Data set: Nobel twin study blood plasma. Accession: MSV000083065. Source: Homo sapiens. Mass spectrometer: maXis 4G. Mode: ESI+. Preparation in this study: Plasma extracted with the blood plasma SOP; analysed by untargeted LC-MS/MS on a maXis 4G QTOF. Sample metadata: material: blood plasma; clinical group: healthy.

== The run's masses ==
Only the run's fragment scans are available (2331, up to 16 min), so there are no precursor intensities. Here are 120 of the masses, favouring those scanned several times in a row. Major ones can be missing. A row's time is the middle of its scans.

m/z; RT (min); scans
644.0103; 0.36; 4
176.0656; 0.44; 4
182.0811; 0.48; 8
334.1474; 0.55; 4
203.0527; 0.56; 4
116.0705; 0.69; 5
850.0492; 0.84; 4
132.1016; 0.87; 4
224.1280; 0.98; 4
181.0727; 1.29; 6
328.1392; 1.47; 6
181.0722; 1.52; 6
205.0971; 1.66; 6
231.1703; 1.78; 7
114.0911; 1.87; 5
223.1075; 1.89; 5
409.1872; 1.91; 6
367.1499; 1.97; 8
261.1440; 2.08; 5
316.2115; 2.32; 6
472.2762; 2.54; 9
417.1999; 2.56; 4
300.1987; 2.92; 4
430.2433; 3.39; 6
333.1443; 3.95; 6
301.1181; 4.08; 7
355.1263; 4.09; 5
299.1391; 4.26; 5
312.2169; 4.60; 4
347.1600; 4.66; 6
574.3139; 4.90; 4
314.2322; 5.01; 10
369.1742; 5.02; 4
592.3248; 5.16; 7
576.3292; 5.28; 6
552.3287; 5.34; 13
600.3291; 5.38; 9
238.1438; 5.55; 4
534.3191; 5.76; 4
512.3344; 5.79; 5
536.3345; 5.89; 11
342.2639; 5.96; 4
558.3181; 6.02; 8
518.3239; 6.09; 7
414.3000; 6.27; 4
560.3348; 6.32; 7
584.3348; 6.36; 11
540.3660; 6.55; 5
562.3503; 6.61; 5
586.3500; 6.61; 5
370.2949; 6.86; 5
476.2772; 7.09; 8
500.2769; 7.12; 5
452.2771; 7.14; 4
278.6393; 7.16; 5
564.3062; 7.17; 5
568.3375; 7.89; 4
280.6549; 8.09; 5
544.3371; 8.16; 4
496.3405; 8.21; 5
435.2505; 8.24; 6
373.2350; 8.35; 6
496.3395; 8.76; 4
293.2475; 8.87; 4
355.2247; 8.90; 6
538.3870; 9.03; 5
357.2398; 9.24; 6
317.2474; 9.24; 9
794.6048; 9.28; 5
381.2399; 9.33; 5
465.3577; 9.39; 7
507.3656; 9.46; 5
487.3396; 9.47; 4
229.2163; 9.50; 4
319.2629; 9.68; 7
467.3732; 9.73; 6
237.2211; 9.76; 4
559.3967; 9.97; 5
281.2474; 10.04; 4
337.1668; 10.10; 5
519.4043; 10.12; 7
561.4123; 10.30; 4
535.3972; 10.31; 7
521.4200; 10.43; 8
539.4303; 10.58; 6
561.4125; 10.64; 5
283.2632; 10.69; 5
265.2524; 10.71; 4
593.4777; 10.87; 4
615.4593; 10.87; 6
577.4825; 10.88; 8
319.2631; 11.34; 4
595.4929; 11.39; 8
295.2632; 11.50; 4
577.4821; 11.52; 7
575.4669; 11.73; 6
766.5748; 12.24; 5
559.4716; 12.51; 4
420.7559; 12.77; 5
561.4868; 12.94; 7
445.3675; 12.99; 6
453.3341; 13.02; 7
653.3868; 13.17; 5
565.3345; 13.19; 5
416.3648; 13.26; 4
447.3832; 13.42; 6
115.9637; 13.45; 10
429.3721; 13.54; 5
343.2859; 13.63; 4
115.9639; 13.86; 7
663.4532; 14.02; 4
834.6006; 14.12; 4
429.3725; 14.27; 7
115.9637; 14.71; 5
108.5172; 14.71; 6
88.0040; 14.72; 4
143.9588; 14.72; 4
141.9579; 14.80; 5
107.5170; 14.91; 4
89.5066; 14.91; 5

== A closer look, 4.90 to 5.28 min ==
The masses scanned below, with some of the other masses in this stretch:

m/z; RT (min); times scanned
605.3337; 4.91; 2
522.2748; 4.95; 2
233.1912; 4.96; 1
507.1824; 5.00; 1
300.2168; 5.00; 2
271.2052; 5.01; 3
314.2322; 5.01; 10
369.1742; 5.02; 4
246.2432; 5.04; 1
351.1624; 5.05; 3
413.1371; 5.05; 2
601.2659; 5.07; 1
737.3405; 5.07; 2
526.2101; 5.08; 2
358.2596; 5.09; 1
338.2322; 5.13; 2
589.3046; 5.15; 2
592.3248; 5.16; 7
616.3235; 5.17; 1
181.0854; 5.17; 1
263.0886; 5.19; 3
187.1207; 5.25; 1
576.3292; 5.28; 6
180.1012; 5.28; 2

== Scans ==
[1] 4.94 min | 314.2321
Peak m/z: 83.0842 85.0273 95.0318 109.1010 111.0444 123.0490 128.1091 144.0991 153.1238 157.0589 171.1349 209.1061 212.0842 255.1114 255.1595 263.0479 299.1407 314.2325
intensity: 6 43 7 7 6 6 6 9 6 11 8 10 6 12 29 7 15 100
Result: Ion formula probably C17H32NO4+.

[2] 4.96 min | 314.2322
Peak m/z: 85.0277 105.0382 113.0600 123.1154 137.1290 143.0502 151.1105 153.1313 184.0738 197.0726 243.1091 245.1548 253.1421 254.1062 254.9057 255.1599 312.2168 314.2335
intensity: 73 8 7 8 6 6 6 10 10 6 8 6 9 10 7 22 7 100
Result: Ion formula C17H32NO4+; adduct and structure open.

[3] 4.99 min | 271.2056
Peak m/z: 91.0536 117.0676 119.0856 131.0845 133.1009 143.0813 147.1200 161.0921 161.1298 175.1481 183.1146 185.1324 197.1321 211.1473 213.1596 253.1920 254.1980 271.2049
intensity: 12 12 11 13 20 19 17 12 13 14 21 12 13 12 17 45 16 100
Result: Ion formula C19H27O+; adduct and structure open.

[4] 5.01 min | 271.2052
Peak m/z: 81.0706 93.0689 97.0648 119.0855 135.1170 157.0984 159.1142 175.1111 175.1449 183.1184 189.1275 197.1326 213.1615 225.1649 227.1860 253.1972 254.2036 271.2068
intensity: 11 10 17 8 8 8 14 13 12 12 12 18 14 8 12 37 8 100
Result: Ion formula C19H27O+; adduct and structure open.

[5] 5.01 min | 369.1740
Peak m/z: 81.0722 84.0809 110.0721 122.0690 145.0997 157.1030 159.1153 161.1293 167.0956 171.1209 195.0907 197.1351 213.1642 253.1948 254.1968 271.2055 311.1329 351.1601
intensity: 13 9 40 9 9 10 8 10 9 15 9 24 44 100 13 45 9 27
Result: Ion formula C19H29O5S+; adduct and structure open. This scan alone may not settle the call. (p = 0.97).
Assigned peaks:
- 271.2055 C19H27O+ (H2O4S lost)
- 213.1642 C16H21+ (C3H8O5S lost)
- 197.1351 C12H21S+ (C7H8O5 lost)
- 171.1209 C10H19S+ (C9H10O5 lost)

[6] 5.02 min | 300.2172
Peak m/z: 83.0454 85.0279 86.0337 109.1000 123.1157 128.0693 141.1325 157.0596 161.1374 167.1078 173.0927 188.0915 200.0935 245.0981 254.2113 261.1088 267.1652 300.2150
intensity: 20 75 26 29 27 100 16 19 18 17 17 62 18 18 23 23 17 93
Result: Ion formula probably C16H30NO4+.

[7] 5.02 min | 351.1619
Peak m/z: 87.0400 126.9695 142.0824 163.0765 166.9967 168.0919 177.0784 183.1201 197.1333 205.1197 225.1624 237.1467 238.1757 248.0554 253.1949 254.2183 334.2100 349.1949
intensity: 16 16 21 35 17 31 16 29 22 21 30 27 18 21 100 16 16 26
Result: Ion formula probably C19H27O4S+.

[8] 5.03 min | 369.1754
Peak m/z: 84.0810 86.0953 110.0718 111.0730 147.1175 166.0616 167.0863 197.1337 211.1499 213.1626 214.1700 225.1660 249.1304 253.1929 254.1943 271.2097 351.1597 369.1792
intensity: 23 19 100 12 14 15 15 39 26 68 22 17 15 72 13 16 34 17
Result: By mass alone: 84.0810 C5H10N+.

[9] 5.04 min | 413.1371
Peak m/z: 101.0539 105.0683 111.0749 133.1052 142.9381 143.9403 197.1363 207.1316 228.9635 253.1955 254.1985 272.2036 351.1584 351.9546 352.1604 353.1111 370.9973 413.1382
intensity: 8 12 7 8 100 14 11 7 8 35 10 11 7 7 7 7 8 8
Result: Not annotated.

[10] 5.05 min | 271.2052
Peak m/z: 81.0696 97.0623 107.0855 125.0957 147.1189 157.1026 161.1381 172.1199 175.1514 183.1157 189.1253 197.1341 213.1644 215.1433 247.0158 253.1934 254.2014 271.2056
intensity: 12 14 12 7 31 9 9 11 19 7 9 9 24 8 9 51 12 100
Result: Ion formula C19H27O+; adduct and structure open.

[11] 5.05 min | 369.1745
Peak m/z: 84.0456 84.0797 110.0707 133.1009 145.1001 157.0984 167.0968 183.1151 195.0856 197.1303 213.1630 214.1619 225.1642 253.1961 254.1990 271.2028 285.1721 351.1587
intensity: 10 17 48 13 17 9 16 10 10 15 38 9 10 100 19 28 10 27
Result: By mass alone: 133.1009 C10H13+, 110.0707 C5H8N3+.

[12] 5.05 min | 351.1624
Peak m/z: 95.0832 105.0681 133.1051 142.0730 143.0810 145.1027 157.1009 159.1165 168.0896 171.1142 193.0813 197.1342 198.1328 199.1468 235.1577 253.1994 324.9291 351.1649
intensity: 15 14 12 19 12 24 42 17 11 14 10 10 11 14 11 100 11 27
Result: Ion formula probably C19H27O4S+. Some main peaks are unassigned, so the spectrum may be mixed.

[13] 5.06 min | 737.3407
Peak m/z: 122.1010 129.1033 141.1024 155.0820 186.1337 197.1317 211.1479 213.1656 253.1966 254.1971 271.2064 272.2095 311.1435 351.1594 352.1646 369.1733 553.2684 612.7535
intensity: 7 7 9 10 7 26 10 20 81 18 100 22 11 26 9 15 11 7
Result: Ion formula C38H57O10S2+; adduct and structure open.

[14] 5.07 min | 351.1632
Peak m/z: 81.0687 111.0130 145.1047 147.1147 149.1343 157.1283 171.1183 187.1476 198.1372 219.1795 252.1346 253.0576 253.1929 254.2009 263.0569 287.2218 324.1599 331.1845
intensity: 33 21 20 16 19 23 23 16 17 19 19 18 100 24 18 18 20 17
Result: Ion formula probably C19H27O4S+. This scan alone may not settle the call. Some main peaks are unassigned, so the spectrum may be mixed.

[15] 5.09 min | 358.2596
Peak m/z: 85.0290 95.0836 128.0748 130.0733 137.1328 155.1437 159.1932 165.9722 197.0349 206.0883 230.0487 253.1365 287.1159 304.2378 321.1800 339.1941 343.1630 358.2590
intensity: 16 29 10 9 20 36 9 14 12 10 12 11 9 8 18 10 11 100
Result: Ion formula probably C19H36NO5+. This scan alone may not settle the call.

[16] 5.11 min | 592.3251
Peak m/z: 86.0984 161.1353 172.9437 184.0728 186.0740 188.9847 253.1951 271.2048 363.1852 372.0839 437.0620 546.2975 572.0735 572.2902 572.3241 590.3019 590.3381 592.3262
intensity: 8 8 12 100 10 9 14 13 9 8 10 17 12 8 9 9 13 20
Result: C28H51NO10P+; most likely C28H50NO10P as [M+H]+. No structure assigned. This scan alone may not settle the call. (p = 0.78).
Ranked candidates for C28H50NO10P [M+H]+:
- 2-(prostaglandin E2)-glycero-3-phosphocholine, CCCCCC(O)C=CC1C(O)CC(=O)C1CC=CCCCC(=O)OC(CO)COP(=O)([O-])OCC[N+](C)(C)C, p=0.23
- 2-(prostaglandin H2)-glycero-3-phosphocholine, CCCCCC(O)C=CC1C2CC(OO2)C1CC=CCCCC(=O)OC(CO)COP(=O)([O-])OCC[N+](C)(C)C, p=0.22
- none of these, p=0.55
Assigned peaks:
- 592.3262 C28H51NO10P+ (precursor)
- 271.2048 C19H27O+
- 253.1951 C19H25+
- 184.0728 C5H15NO4P+

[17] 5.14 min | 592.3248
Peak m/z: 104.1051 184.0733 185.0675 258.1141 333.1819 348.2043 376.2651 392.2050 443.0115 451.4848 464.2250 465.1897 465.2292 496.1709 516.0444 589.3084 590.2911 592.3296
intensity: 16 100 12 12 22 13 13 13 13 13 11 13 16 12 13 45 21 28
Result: Ion formula probably C28H51NO10P+.

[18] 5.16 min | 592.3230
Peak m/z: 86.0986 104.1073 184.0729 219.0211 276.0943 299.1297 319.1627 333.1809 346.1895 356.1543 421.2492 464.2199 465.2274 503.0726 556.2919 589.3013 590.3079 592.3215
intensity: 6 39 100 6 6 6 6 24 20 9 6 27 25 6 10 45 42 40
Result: Ion formula probably C28H51NO10P+. This scan alone may not settle the call.

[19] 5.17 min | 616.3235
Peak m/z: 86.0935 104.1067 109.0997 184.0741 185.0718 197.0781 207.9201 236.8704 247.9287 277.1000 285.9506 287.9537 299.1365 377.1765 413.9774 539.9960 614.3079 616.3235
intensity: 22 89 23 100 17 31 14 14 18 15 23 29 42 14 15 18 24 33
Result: Ion formula probably C30H51NO10P+.

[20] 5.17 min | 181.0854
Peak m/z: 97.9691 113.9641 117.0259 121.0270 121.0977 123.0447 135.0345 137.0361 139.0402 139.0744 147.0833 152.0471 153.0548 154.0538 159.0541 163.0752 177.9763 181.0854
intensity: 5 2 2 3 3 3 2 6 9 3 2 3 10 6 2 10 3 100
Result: Ion formula probably C10H13O3+.

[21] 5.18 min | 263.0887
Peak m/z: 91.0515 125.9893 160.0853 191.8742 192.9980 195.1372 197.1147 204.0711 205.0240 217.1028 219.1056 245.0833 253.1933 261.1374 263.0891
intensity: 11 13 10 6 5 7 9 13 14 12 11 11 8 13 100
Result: Ion formula probably C12H16NaO5+. This scan alone may not settle the call.

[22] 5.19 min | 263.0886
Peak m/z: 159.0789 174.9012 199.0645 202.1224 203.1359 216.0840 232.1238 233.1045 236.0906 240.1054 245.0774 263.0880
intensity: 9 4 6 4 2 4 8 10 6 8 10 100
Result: Ion formula probably C12H16NaO5+. This scan alone may not settle the call.

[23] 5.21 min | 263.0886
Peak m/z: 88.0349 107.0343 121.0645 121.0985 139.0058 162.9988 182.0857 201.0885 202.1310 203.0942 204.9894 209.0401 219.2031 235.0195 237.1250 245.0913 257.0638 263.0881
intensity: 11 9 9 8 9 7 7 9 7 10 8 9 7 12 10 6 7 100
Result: Ion formula probably C12H16NaO5+. This scan alone may not settle the call.

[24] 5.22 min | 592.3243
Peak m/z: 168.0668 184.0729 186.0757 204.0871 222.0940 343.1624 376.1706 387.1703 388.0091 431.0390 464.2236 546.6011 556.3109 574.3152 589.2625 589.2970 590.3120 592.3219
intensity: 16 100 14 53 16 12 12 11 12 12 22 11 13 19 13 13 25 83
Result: C28H51NO10P+; most likely C28H50NO10P as [M+H]+. No structure assigned.

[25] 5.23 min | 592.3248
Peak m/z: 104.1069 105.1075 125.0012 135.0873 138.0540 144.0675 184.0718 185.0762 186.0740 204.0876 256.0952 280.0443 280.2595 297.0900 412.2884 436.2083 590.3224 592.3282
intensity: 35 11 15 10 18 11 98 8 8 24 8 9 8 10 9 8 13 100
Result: By mass alone: 104.1069 C5H14NO+.

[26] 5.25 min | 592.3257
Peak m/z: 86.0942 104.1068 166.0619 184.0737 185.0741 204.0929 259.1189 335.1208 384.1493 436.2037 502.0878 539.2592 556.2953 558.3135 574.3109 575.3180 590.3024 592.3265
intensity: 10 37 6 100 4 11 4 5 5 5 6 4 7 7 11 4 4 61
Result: C28H51NO10P+; most likely C28H50NO10P as [M+H]+. No structure assigned. This scan alone may not settle the call. (p = 0.88).
Ranked candidates for C28H50NO10P [M+H]+:
- 2-(prostaglandin E2)-glycero-3-phosphocholine, CCCCCC(O)C=CC1C(O)CC(=O)C1CC=CCCCC(=O)OC(CO)COP(=O)([O-])OCC[N+](C)(C)C, p=0.22
- 2-(prostaglandin H2)-glycero-3-phosphocholine, CCCCCC(O)C=CC1C2CC(OO2)C1CC=CCCCC(=O)OC(CO)COP(=O)([O-])OCC[N+](C)(C)C, p=0.21
- none of these, p=0.57
Assigned peaks:
- 592.3265 C28H51NO10P+ (precursor)
- 184.0737 C5H15NO4P+
- 166.0619 C5H13NO3P+
- 104.1068 C5H14NO+

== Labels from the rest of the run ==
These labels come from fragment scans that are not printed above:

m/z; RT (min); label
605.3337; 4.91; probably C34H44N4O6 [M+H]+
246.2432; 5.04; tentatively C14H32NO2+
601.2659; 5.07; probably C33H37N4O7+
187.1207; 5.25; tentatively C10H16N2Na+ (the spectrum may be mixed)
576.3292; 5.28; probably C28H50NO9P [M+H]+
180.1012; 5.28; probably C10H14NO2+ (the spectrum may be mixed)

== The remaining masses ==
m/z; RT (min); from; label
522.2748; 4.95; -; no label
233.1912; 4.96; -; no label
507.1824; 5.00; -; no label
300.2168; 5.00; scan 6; tentatively C16H30NO4+
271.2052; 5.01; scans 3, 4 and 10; probably C19H27O+
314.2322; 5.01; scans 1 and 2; tentatively C17H32NO4+
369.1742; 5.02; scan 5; probably C19H29O5S+
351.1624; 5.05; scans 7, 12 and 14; tentatively C19H27O4S+
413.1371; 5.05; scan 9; no label
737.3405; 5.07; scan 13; probably C38H57O10S2+
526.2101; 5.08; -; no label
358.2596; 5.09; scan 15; tentatively C19H36NO5+
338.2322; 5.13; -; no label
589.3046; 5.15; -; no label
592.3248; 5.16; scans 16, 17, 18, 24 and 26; probably C28H50NO10P [M+H]+
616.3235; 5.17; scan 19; tentatively C30H51NO10P+
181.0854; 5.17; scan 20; tentatively C10H13O3+
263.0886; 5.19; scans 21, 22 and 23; tentatively C12H16NaO5+